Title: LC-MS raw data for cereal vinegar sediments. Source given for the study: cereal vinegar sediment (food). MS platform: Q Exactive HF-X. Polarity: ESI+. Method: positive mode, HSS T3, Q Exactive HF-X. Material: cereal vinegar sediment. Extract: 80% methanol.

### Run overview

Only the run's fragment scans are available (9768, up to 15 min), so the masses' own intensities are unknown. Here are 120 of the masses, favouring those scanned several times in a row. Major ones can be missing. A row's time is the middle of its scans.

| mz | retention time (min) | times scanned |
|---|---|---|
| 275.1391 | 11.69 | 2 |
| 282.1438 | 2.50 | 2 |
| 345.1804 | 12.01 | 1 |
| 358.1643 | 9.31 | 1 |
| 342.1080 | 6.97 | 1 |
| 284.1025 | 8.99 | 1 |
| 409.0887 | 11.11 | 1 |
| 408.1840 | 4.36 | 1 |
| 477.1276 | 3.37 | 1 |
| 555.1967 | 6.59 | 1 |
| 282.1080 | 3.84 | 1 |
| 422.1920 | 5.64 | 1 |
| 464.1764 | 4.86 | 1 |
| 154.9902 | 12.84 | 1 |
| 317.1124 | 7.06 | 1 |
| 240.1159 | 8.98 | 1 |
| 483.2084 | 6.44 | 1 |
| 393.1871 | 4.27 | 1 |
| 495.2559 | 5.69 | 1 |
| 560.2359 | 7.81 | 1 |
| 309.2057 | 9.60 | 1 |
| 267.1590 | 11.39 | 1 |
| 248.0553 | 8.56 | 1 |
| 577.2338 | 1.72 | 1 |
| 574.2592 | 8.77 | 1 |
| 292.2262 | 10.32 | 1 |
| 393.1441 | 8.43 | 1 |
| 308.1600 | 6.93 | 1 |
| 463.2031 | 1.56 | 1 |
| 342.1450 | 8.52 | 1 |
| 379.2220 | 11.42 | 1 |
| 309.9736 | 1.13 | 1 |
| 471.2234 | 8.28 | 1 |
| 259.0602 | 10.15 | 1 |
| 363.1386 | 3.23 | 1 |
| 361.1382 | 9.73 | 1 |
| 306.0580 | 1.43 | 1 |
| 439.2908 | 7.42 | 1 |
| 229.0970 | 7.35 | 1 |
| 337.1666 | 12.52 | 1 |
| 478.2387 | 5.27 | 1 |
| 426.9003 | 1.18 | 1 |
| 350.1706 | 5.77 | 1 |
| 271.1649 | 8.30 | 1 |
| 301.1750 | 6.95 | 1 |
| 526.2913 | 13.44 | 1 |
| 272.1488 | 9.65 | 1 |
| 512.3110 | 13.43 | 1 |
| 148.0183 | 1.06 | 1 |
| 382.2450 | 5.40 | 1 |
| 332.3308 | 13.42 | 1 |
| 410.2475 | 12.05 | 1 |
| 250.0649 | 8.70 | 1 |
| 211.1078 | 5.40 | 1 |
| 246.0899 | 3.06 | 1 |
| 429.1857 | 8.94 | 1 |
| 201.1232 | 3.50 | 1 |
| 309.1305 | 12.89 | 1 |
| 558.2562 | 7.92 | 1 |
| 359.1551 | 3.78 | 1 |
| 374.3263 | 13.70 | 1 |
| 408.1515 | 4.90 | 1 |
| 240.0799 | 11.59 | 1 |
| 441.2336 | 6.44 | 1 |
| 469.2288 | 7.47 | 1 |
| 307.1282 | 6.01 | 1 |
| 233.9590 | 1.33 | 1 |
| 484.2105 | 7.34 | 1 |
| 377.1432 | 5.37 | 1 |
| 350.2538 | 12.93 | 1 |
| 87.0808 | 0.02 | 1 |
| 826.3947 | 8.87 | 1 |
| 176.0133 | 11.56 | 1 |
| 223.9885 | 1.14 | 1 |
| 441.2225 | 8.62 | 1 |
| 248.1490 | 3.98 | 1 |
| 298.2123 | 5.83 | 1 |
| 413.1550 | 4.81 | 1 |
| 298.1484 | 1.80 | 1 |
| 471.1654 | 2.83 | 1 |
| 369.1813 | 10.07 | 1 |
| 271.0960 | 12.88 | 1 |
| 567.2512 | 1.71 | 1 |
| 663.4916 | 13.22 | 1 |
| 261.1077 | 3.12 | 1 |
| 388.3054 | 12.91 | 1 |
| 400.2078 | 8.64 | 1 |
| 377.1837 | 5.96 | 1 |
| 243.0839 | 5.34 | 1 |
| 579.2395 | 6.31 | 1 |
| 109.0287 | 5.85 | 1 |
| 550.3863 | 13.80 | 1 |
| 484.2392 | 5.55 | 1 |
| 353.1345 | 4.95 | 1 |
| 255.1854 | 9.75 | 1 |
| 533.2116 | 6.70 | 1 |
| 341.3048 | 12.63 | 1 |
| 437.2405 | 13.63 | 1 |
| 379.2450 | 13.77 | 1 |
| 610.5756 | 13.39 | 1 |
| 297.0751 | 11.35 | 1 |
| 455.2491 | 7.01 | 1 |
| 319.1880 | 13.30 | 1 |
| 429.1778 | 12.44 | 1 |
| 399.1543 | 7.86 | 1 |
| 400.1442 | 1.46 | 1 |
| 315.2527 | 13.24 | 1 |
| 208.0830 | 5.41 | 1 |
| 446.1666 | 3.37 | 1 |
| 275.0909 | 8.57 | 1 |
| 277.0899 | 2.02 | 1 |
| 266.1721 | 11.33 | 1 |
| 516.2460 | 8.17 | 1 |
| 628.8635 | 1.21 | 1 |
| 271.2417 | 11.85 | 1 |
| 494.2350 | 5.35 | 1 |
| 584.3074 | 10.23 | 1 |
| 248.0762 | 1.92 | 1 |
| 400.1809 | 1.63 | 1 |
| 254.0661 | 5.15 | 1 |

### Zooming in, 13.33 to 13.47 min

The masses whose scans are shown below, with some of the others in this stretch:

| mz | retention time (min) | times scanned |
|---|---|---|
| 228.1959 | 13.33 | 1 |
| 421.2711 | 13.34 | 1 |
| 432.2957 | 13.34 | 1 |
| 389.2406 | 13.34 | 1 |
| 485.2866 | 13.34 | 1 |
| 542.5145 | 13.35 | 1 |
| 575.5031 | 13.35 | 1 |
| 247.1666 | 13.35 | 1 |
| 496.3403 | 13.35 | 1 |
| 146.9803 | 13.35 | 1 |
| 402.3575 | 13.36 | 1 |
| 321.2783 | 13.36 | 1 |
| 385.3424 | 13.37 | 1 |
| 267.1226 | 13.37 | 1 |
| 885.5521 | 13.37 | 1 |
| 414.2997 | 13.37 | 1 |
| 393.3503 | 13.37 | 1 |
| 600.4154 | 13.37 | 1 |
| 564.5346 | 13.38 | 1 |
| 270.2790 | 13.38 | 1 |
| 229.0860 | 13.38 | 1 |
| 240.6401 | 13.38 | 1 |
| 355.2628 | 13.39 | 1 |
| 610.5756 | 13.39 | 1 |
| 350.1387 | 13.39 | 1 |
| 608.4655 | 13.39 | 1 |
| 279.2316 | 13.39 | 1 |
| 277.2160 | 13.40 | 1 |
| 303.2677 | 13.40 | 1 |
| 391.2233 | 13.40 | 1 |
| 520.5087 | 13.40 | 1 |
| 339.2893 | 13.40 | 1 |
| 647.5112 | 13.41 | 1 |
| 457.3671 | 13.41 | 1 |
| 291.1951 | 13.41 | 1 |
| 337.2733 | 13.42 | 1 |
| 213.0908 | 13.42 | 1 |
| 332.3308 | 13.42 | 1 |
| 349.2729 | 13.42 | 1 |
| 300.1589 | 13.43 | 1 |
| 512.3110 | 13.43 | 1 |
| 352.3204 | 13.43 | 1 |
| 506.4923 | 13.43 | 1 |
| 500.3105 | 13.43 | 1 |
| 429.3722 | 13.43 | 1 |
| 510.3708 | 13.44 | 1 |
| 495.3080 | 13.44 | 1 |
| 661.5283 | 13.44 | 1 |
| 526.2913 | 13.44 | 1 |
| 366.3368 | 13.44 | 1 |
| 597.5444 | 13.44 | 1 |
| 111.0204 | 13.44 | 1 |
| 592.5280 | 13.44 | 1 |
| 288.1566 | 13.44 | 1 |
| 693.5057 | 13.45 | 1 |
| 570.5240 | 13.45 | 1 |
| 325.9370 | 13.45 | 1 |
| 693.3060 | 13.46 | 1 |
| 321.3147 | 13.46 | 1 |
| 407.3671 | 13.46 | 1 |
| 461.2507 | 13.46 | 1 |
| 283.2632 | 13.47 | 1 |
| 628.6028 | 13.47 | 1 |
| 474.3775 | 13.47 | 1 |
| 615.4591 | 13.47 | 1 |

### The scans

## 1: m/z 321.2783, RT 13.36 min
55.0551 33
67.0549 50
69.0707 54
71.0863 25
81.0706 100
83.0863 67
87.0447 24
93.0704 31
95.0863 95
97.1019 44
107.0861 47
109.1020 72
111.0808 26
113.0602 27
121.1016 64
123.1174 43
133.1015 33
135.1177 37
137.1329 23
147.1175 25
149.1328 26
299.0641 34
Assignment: The ion is C21H37O2+. Confidence 1.00.
Peak assignments:
- m/z 55.0551 C4H7+
- m/z 67.0549 C5H7+
- m/z 69.0707 C5H9+
- m/z 71.0863 C5H11+
- m/z 81.0706 C6H9+
- m/z 83.0863 C6H11+
- m/z 87.0447 C4H7O2+
- m/z 93.0704 C7H9+
- m/z 95.0863 C7H11+
- m/z 97.1019 C7H13+
- m/z 107.0861 C8H11+
- m/z 109.1020 C8H13+
- m/z 111.0808 C7H11O+
- m/z 113.0602 C6H9O2+
- m/z 121.1016 C9H13+
- m/z 123.1174 C9H15+
- m/z 133.1015 C10H13+
- m/z 135.1177 C10H15+
- m/z 137.1329 C10H17+
- m/z 147.1175 C11H15+
- m/z 149.1328 C11H17+

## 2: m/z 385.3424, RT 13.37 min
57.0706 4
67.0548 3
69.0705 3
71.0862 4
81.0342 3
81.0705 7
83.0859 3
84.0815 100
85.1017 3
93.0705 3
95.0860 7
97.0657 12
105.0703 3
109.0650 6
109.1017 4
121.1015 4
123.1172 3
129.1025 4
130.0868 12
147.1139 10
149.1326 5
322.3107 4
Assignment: C22H45N2O3+; most likely C22H44N2O3 as [M+H]+. No structure assigned. Confidence 0.93.
Ranked candidates for C22H44N2O3 [M+H]+:
- 0.18 2-amino-6-(hexadecanoylamino)hexanoic acid, CCCCCCCCCCCCCCCC(=O)NCCCCC(N)C(=O)O
- 0.12 Lys-C16:0, CCCCCCCCCCCCCCCC(=O)NC(CCCCN)C(=O)O
- 0.70 other
Peak assignments:
- m/z 71.0862 C5H11+
- m/z 81.0705 C6H9+
- m/z 84.0815 C5H10N+
- m/z 95.0860 C7H11+
- m/z 97.0657 C6H9O+
- m/z 109.0650 C7H9O+
- m/z 109.1017 C8H13+
- m/z 129.1025 C6H13N2O+
- m/z 130.0868 C6H12NO2+
- m/z 147.1139 C6H15N2O2+
- m/z 149.1326 C11H17+

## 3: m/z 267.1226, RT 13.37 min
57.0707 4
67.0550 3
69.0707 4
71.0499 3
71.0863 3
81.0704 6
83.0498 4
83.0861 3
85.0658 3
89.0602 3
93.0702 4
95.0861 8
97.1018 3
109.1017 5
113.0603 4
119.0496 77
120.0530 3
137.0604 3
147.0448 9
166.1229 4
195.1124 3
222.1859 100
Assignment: C14H19O5+; most likely C14H18O5 as [M+H]+. No structure assigned. Much of the strong signal is not assigned to this ion.

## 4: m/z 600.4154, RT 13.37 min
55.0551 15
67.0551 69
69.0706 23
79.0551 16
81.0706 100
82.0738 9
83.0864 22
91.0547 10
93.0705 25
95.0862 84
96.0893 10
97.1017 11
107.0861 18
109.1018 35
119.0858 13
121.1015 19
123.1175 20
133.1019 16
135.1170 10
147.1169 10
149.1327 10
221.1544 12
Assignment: By mass alone: 149.1327 C11H17+, 147.1169 C11H15+, 135.1170 C10H15+, 133.1019 C10H13+, 123.1175 C9H15+, 121.1015 C9H13+, 119.0858 C9H11+, 109.1018 C8H13+, 107.0861 C8H11+, 97.1017 C7H13+, 95.0862 C7H11+, 93.0705 C7H9+, 91.0547 C7H7+, 83.0864 C6H11+, 81.0706 C6H9+, 79.0551 C6H7+, 69.0706 C5H9+. No confident formula. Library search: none.

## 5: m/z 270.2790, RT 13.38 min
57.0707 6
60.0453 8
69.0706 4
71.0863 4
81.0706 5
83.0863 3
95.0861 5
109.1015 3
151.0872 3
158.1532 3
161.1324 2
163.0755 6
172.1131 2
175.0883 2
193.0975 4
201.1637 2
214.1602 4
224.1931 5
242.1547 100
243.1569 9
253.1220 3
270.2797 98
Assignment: Ion formula probably C17H36NO+. Much of the strong signal is not assigned to this ion.

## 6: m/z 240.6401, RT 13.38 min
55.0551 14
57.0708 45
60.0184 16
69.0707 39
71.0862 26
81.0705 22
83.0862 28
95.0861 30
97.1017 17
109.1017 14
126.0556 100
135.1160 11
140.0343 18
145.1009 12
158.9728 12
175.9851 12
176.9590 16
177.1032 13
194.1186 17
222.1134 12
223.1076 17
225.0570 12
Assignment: No confident formula. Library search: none.

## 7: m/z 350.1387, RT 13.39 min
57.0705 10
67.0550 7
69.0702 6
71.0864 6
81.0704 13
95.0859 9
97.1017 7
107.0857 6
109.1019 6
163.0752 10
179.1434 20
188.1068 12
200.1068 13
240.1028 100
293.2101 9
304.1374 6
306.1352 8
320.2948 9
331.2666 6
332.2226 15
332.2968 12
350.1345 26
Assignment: Ion formula probably C21H20NO4+. Confidence 0.63.
Peak assignments:
- m/z 57.0705 C4H9+
- m/z 67.0550 C5H7+
- m/z 69.0702 C5H9+
- m/z 71.0864 C5H11+
- m/z 81.0704 C6H9+
- m/z 95.0859 C7H11+
- m/z 97.1017 C7H13+
- m/z 107.0857 C8H11+
- m/z 109.1019 C8H13+
- m/z 163.0752 C10H11O2+
- m/z 188.1068 C12H14NO+
- m/z 240.1028 C15H14NO2+

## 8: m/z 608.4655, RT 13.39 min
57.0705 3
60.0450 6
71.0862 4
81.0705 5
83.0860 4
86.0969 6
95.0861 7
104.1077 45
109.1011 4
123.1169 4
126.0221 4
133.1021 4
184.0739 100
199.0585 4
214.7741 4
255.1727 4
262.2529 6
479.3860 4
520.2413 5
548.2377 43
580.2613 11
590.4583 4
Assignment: lysophosphatidylcholine; LPC 24:0; C32H66NO7P; [M+H]+.
Peak assignments:
- m/z 60.0450 C2H6NO+
- m/z 71.0862 C5H11+
- m/z 81.0705 C6H9+
- m/z 83.0860 C6H11+
- m/z 86.0969 C5H12N+
- m/z 95.0861 C7H11+
- m/z 104.1077 C5H14NO+
- m/z 109.1011 C8H13+
- m/z 184.0739 C5H15NO4P+
- m/z 590.4583 C32H65NO6P+ loss of H2O

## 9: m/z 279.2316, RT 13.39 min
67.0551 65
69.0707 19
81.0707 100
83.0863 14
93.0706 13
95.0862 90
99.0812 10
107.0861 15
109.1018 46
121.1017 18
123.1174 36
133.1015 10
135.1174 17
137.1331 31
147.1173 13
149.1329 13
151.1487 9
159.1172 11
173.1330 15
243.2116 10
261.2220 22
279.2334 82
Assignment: The ion is C18H31O2+. Confidence 1.00. Likely class: Fatty Acyls. Possibly formed in the source.
Peak assignments:
- m/z 67.0551 C5H7+
- m/z 69.0707 C5H9+
- m/z 81.0707 C6H9+
- m/z 83.0863 C6H11+
- m/z 93.0706 C7H9+
- m/z 95.0862 C7H11+
- m/z 99.0812 C6H11O+
- m/z 107.0861 C8H11+
- m/z 109.1018 C8H13+
- m/z 121.1017 C9H13+
- m/z 123.1174 C9H15+
- m/z 133.1015 C10H13+
- m/z 135.1174 C10H15+
- m/z 137.1331 C10H17+
- m/z 147.1173 C11H15+
- m/z 149.1329 C11H17+
- m/z 151.1487 C11H19+
- m/z 243.2116 C18H27+ loss of 2 H2O
- m/z 261.2220 C18H29O+ loss of H2O
- m/z 279.2334 precursor

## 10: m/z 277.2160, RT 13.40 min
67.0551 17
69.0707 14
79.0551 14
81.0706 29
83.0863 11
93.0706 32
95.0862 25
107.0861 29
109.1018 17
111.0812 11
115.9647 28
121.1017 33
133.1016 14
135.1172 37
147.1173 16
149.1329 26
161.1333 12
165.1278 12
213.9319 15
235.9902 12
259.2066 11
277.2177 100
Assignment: The ion is C18H29O2+. Confidence 1.00.
Peak assignments:
- m/z 67.0551 C5H7+
- m/z 69.0707 C5H9+
- m/z 79.0551 C6H7+
- m/z 81.0706 C6H9+
- m/z 83.0863 C6H11+
- m/z 93.0706 C7H9+
- m/z 95.0862 C7H11+
- m/z 107.0861 C8H11+
- m/z 109.1018 C8H13+
- m/z 111.0812 C7H11O+
- m/z 121.1017 C9H13+
- m/z 133.1016 C10H13+
- m/z 135.1172 C10H15+
- m/z 147.1173 C11H15+
- m/z 149.1329 C11H17+
- m/z 161.1333 C12H17+
- m/z 165.1278 C11H17O+
- m/z 259.2066 C18H27O+ loss of H2O
- m/z 277.2177 precursor

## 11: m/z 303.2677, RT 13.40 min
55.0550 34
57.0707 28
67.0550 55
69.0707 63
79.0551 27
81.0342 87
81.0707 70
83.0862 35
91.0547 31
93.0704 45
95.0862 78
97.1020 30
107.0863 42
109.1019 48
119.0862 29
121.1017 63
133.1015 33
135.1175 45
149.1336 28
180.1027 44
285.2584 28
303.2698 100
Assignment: The ion is C21H35O+. Confidence 1.00.
Ranked candidates for C21H34O [M+H]+:
- 0.11 2-[(8Z,11Z)-heptadeca-8,11-dienyl]furan, CCCCCC=CCC=CCCCCCCCc1ccco1
- 0.89 other
Peak assignments:
- m/z 55.0550 C4H7+
- m/z 57.0707 C4H9+
- m/z 67.0550 C5H7+
- m/z 69.0707 C5H9+
- m/z 79.0551 C6H7+
- m/z 81.0342 C5H5O+
- m/z 81.0707 C6H9+
- m/z 83.0862 C6H11+
- m/z 91.0547 C7H7+
- m/z 93.0704 C7H9+
- m/z 95.0862 C7H11+
- m/z 97.1020 C7H13+
- m/z 107.0863 C8H11+
- m/z 109.1019 C8H13+
- m/z 119.0862 C9H11+
- m/z 121.1017 C9H13+
- m/z 133.1015 C10H13+
- m/z 135.1175 C10H15+
- m/z 149.1336 C11H17+
- m/z 285.2584 C21H33+ loss of H2O
- m/z 303.2698 precursor

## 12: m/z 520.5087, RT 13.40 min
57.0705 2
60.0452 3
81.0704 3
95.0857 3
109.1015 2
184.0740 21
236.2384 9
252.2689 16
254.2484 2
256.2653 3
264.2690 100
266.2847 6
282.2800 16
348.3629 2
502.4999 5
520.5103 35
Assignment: The ion is C34H66NO2+. Confidence 1.00. Likely class: Sphingolipids.
Peak assignments:
- m/z 236.2384 C16H30N+
- m/z 252.2689 C17H34N+
- m/z 264.2690 C18H34N+
- m/z 266.2847 C18H36N+
- m/z 282.2800 C18H36NO+
- m/z 502.4999 C34H64NO+ loss of H2O
- m/z 520.5103 precursor

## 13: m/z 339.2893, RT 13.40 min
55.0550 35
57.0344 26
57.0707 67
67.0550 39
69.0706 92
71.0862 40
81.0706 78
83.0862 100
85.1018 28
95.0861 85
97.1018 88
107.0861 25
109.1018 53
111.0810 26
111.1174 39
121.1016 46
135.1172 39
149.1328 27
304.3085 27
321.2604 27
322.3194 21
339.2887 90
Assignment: C21H40O4, seen as [M+H-H2O]+: MG 18:1.
Peak assignments:
- m/z 55.0550 C4H7+
- m/z 57.0344 C3H5O+
- m/z 57.0707 C4H9+
- m/z 67.0550 C5H7+
- m/z 69.0706 C5H9+
- m/z 71.0862 C5H11+
- m/z 81.0706 C6H9+
- m/z 83.0862 C6H11+
- m/z 85.1018 C6H13+
- m/z 95.0861 C7H11+
- m/z 97.1018 C7H13+
- m/z 107.0861 C8H11+
- m/z 109.1018 C8H13+
- m/z 111.0810 C7H11O+
- m/z 111.1174 C8H15+
- m/z 121.1016 C9H13+
- m/z 135.1172 C10H15+
- m/z 149.1328 C11H17+
- m/z 339.2887 precursor

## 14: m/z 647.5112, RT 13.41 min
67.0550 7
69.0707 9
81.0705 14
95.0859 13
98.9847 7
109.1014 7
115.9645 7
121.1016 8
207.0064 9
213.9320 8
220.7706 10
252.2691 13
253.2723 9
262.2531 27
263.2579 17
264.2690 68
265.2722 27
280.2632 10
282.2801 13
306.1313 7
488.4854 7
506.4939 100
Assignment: C35H72N2O6P+; most likely C35H71N2O6P as [M+H]+. No structure assigned. Confidence 0.96. Likely class: Organic phosphoric acids and derivatives.
Peak assignments:
- m/z 67.0550 C5H7+
- m/z 69.0707 C5H9+
- m/z 81.0705 C6H9+
- m/z 95.0859 C7H11+
- m/z 98.9847 H4O4P+
- m/z 109.1014 C8H13+
- m/z 121.1016 C9H13+
- m/z 207.0064 C6H8O6P+
- m/z 252.2691 C17H34N+
- m/z 262.2531 C18H32N+
- m/z 264.2690 C18H34N+
- m/z 282.2801 C18H36NO+
- m/z 488.4854 C33H62NO+
- m/z 506.4939 C33H64NO2+

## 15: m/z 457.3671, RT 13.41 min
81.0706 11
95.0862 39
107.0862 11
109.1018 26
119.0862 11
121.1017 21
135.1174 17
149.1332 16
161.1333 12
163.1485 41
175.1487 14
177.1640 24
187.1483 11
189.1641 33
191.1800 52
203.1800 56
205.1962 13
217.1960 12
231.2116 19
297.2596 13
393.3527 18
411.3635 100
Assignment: C30H49O3+; most likely C30H48O3 as [M+H]+. No structure assigned. Confidence 0.96. Likely class: Prenol lipids.
Peak assignments:
- m/z 81.0706 C6H9+
- m/z 95.0862 C7H11+
- m/z 107.0862 C8H11+
- m/z 109.1018 C8H13+
- m/z 119.0862 C9H11+
- m/z 121.1017 C9H13+
- m/z 135.1174 C10H15+
- m/z 149.1332 C11H17+
- m/z 161.1333 C12H17+
- m/z 163.1485 C12H19+
- m/z 175.1487 C13H19+
- m/z 177.1640 C13H21+
- m/z 187.1483 C14H19+
- m/z 189.1641 C14H21+
- m/z 191.1800 C14H23+
- m/z 203.1800 C15H23+
- m/z 205.1962 C15H25+
- m/z 217.1960 C16H25+
- m/z 231.2116 C17H27+
- m/z 297.2596 C22H33+
- m/z 393.3527 C29H45+ loss of CH2O2 + H2O
- m/z 411.3635 C29H47O+ loss of CH2O2

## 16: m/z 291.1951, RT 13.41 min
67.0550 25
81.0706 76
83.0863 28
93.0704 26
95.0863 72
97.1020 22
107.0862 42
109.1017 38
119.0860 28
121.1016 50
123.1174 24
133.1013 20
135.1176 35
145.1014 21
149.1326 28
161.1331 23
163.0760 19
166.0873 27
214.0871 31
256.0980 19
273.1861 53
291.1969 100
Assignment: Ion formula probably C18H27O3+. Confidence 0.85.
Peak assignments:
- m/z 67.0550 C5H7+
- m/z 81.0706 C6H9+
- m/z 83.0863 C6H11+
- m/z 93.0704 C7H9+
- m/z 95.0863 C7H11+
- m/z 97.1020 C7H13+
- m/z 107.0862 C8H11+
- m/z 109.1017 C8H13+
- m/z 119.0860 C9H11+
- m/z 121.1016 C9H13+
- m/z 123.1174 C9H15+
- m/z 133.1013 C10H13+
- m/z 135.1176 C10H15+
- m/z 145.1014 C11H13+
- m/z 149.1326 C11H17+
- m/z 161.1331 C12H17+
- m/z 163.0760 C10H11O2+
- m/z 273.1861 C18H25O2+ loss of H2O
- m/z 291.1969 precursor

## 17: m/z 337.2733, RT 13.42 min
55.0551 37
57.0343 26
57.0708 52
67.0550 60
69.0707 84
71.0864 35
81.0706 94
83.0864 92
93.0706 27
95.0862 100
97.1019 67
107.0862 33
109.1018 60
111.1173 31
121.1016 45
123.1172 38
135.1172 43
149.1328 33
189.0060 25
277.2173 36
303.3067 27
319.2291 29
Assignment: The ion is C21H37O3+. Possibly formed in the source. Confidence 1.00.
Peak assignments:
- m/z 55.0551 C4H7+
- m/z 57.0343 C3H5O+
- m/z 57.0708 C4H9+
- m/z 67.0550 C5H7+
- m/z 69.0707 C5H9+
- m/z 71.0864 C5H11+
- m/z 81.0706 C6H9+
- m/z 83.0864 C6H11+
- m/z 93.0706 C7H9+
- m/z 95.0862 C7H11+
- m/z 97.1019 C7H13+
- m/z 107.0862 C8H11+
- m/z 109.1018 C8H13+
- m/z 111.1173 C8H15+
- m/z 121.1016 C9H13+
- m/z 123.1172 C9H15+
- m/z 135.1172 C10H15+
- m/z 149.1328 C11H17+
- m/z 277.2173 C18H29O2+ loss of C3H8O

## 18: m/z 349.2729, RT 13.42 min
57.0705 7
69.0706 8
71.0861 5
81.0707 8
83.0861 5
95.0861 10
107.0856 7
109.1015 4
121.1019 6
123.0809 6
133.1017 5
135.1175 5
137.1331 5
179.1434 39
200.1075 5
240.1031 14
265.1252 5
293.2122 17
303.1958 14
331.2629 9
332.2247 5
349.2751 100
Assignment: Losses from the precursor: H2O to 331.2629, C4H8 to 293.2122. By mass alone: 137.1331 C10H17+, 135.1175 C10H15+, 133.1017 C10H13+, 123.0809 C8H11O+, 121.1019 C9H13+, 109.1015 C8H13+, 107.0856 C8H11+, 95.0861 C7H11+, 83.0861 C6H11+, 81.0707 C6H9+, 71.0861 C5H11+, 69.0706 C5H9+, 57.0705 C4H9+. No confident formula. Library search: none.

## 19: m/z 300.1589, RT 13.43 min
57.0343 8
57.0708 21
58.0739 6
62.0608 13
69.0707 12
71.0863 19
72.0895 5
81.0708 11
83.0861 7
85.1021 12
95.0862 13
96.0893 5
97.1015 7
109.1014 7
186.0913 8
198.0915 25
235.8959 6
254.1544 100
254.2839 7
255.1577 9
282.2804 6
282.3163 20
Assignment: The ion is C18H22NO3+. Confidence 0.98.
Peak assignments:
- m/z 57.0343 C3H5O+
- m/z 57.0708 C4H9+
- m/z 62.0608 C2H8NO+
- m/z 69.0707 C5H9+
- m/z 71.0863 C5H11+
- m/z 81.0708 C6H9+
- m/z 83.0861 C6H11+
- m/z 85.1021 C6H13+
- m/z 95.0862 C7H11+
- m/z 97.1015 C7H13+
- m/z 109.1014 C8H13+
- m/z 186.0913 C12H12NO+
- m/z 198.0915 C13H12NO+
- m/z 254.1544 C17H20NO+ loss of CH2O2

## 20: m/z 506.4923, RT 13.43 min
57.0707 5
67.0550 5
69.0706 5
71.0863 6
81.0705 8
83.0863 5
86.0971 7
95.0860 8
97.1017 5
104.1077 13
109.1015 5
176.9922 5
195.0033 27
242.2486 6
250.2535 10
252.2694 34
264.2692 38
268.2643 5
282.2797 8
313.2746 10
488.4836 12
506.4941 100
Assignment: The ion is C33H64NO2+. Confidence 1.00.
Peak assignments:
- m/z 57.0707 C4H9+
- m/z 67.0550 C5H7+
- m/z 69.0706 C5H9+
- m/z 71.0863 C5H11+
- m/z 81.0705 C6H9+
- m/z 83.0863 C6H11+
- m/z 86.0971 C5H12N+
- m/z 95.0860 C7H11+
- m/z 97.1017 C7H13+
- m/z 104.1077 C5H14NO+
- m/z 109.1015 C8H13+
- m/z 242.2486 C15H32NO+
- m/z 250.2535 C17H32N+
- m/z 252.2694 C17H34N+
- m/z 264.2692 C18H34N+
- m/z 268.2643 C17H34NO+
- m/z 282.2797 C18H36NO+
- m/z 488.4836 C33H62NO+ loss of H2O
- m/z 506.4941 precursor

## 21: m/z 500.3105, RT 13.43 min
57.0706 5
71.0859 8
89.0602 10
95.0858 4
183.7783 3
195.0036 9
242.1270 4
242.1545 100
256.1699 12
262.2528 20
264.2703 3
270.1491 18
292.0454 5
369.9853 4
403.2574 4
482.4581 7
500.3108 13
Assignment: By mass alone: 89.0602 C4H9O2+, 71.0859 C5H11+, 57.0706 C4H9+. No confident formula. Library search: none.

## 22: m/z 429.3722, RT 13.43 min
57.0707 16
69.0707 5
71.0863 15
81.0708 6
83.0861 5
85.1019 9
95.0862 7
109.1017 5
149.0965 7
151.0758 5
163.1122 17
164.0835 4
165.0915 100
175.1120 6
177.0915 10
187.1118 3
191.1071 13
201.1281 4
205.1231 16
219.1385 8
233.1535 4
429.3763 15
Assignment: The ion is C29H49O2+. Confidence 0.99.
Ranked candidates:
- 0.12 Cc1c(C)c2c(c(C)c1O)C=CC(C)(CCCC(C)CCCC(C)CCCC(C)C)O2 as [M+H]+
- 0.09 Tocopherylquinone, CC1=C(C)C(=O)C(CCC(C)(O)CCCC(C)CCCC(C)CCCC(C)C)=C(C)C1=O as [M+H-H2O]+
- 0.04 Cc1c(C)c2c(c(C)c1O)CCC(C)(CCCC(C)CCCC(C)CCCC(C)(C)O)O2 as [M+H-H2O]+
- 0.03 13-hydroxy-alpha-tocopherol, Cc1c(C)c2c(c(C)c1O)CCC(C)(CCCC(C)CCCC(C)CCCC(C)CO)O2 as [M+H-H2O]+
- 0.72 other
Peak assignments:
- m/z 57.0707 C4H9+
- m/z 69.0707 C5H9+
- m/z 71.0863 C5H11+
- m/z 81.0708 C6H9+
- m/z 83.0861 C6H11+
- m/z 85.1019 C6H13+
- m/z 95.0862 C7H11+
- m/z 109.1017 C8H13+
- m/z 149.0965 C10H13O+
- m/z 151.0758 C9H11O2+
- m/z 163.1122 C11H15O+
- m/z 165.0915 C10H13O2+
- m/z 175.1120 C12H15O+
- m/z 177.0915 C11H13O2+
- m/z 191.1071 C12H15O2+
- m/z 205.1231 C13H17O2+
- m/z 219.1385 C14H19O2+
- m/z 429.3763 precursor

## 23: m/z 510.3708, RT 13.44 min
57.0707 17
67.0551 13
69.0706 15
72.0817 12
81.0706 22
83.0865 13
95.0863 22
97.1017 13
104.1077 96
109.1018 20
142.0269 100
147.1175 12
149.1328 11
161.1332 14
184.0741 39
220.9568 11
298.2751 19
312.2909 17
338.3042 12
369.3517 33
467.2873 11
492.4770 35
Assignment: The ion is C29H53NO4P+. Confidence 0.94.
Peak assignments:
- m/z 57.0707 C4H9+
- m/z 67.0551 C5H7+
- m/z 69.0706 C5H9+
- m/z 72.0817 C4H10N+
- m/z 81.0706 C6H9+
- m/z 83.0865 C6H11+
- m/z 95.0863 C7H11+
- m/z 97.1017 C7H13+
- m/z 104.1077 C5H14NO+
- m/z 109.1018 C8H13+
- m/z 142.0269 C2H9NO4P+
- m/z 147.1175 C11H15+
- m/z 149.1328 C11H17+
- m/z 161.1332 C12H17+
- m/z 184.0741 C5H15NO4P+

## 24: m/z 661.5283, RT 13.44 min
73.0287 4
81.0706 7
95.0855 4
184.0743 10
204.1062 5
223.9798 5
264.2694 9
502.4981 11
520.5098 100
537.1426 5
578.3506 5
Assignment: The ion is C36H74N2O6P+. Confidence 1.00.
Peak assignments:
- m/z 73.0287 C3H5O2+
- m/z 81.0706 C6H9+
- m/z 95.0855 C7H11+
- m/z 184.0743 C5H15NO4P+
- m/z 264.2694 C18H34N+
- m/z 520.5098 C34H66NO2+

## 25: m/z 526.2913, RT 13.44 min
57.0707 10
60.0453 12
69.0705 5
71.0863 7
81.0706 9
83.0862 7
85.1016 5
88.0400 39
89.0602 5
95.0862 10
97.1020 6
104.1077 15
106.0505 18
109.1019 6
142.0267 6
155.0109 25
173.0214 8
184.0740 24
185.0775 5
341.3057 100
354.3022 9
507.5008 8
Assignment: Ion formula probably C27H45NO7P+. This spectrum alone may not be enough to confirm it. Confidence 0.54.
Peak assignments:
- m/z 57.0707 C4H9+
- m/z 60.0453 C2H6NO+
- m/z 69.0705 C5H9+
- m/z 71.0863 C5H11+
- m/z 81.0706 C6H9+
- m/z 83.0862 C6H11+
- m/z 85.1016 C6H13+
- m/z 88.0400 C3H6NO2+
- m/z 95.0862 C7H11+
- m/z 97.1020 C7H13+
- m/z 104.1077 C5H14NO+
- m/z 106.0505 C3H8NO3+
- m/z 109.1019 C8H13+
- m/z 142.0267 C2H9NO4P+
- m/z 155.0109 C3H8O5P+
- m/z 173.0214 C3H10O6P+
- m/z 184.0740 C5H15NO4P+
- m/z 341.3057 C21H41O3+
- m/z 354.3022 C21H40NO3+

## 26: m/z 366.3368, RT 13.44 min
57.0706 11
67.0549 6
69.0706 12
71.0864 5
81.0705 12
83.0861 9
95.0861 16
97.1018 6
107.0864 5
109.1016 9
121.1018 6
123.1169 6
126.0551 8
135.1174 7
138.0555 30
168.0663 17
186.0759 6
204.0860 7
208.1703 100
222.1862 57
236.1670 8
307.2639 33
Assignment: The ion is C23H44NO2+. Confidence 1.00.
Peak assignments:
- m/z 57.0706 C4H9+
- m/z 67.0549 C5H7+
- m/z 69.0706 C5H9+
- m/z 71.0864 C5H11+
- m/z 81.0705 C6H9+
- m/z 83.0861 C6H11+
- m/z 95.0861 C7H11+
- m/z 97.1018 C7H13+
- m/z 107.0864 C8H11+
- m/z 109.1016 C8H13+
- m/z 121.1018 C9H13+
- m/z 123.1169 C9H15+
- m/z 126.0551 C6H8NO2+
- m/z 135.1174 C10H15+
- m/z 208.1703 C13H22NO+
- m/z 222.1862 C14H24NO+
- m/z 307.2639 C20H35O2+ loss of C3H9N

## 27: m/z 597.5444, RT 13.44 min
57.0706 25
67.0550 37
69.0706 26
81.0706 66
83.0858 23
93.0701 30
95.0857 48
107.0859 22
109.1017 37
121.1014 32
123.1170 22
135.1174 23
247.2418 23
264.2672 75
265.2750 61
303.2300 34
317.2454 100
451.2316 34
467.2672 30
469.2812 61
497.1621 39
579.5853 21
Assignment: By mass alone: 135.1174 C10H15+, 123.1170 C9H15+, 121.1014 C9H13+, 109.1017 C8H13+, 107.0859 C8H11+, 95.0857 C7H11+, 93.0701 C7H9+, 83.0858 C6H11+, 81.0706 C6H9+, 69.0706 C5H9+, 67.0550 C5H7+, 57.0706 C4H9+. No confident formula. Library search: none.

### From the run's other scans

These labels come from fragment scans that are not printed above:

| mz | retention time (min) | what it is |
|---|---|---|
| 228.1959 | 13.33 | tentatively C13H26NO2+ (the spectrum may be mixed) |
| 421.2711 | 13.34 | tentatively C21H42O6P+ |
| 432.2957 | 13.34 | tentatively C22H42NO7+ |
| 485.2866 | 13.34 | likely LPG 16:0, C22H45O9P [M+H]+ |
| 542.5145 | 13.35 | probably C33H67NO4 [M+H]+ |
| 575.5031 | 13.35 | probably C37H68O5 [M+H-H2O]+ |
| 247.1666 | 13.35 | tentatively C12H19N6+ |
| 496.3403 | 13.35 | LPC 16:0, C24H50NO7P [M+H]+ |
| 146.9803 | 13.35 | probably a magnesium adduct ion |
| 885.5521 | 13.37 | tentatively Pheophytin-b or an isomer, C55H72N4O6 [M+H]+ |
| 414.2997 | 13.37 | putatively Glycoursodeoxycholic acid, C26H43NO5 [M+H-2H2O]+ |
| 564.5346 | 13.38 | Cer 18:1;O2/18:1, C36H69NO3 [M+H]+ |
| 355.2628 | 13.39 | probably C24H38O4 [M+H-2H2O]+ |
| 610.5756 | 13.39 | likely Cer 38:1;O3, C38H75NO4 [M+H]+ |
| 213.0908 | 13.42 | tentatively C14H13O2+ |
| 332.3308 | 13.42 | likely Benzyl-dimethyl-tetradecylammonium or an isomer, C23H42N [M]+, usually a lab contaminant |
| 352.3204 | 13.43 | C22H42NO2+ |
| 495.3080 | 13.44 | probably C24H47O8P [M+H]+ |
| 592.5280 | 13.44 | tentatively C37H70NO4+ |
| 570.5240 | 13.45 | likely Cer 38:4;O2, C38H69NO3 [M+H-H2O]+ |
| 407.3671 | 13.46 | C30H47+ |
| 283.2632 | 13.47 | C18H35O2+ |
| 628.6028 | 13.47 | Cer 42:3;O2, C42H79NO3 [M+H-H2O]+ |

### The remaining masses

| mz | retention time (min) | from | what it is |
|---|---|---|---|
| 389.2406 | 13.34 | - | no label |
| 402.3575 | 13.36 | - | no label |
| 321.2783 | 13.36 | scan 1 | C21H37O2+ |
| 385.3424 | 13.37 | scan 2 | probably C22H44N2O3 [M+H]+ |
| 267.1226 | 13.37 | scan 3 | probably C14H18O5 [M+H]+ (the spectrum may be mixed) |
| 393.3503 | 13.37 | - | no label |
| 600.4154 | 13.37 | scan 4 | no label |
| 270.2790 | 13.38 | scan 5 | tentatively C17H36NO+ (the spectrum may be mixed) |
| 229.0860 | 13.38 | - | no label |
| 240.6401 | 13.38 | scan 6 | no label |
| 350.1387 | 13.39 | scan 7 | tentatively C21H20NO4+ |
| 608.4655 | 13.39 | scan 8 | LPC 24:0, C32H66NO7P [M+H]+ |
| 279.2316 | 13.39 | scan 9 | C18H31O2+ |
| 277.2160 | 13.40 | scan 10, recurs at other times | C18H29O2+ (perhaps background, or a peak's tail) |
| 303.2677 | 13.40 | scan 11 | C21H35O+ |
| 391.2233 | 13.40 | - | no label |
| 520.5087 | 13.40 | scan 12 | C34H66NO2+ |
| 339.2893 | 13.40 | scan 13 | putatively MG 18:1, C21H40O4 [M+H-H2O]+ |
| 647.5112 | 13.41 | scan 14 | probably C35H71N2O6P [M+H]+ |
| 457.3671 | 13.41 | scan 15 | probably C30H48O3 [M+H]+ |
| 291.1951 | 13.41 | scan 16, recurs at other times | tentatively C18H27O3+ (perhaps background, or a peak's tail) |
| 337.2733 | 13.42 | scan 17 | C21H37O3+ |
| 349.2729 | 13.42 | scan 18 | no label |
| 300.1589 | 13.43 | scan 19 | C18H22NO3+ |
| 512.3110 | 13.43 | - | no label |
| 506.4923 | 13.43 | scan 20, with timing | probably [M+H-2H2O]+ of the molecule that gives 542.5145 (C33H67NO4) |
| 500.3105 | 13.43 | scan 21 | no label |
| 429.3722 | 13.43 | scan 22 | C29H49O2+ |
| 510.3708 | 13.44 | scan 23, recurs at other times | C29H53NO4P+ (perhaps background, or a peak's tail) |
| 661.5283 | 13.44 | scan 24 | C36H74N2O6P+ |
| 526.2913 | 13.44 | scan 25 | tentatively C27H45NO7P+ |
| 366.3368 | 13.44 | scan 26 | C23H44NO2+ |
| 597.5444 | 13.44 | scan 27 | no label |
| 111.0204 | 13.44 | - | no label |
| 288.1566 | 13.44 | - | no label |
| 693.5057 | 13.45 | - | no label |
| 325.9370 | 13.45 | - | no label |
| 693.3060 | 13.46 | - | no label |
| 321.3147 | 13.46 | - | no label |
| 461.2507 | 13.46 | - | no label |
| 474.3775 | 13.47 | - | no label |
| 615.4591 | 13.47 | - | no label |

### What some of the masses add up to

- At 13.35 min, 2 masses probably come from one molecule, C33H67NO4: 542.5145 [M+H]+ and 506.4923 [M+H-2H2O]+.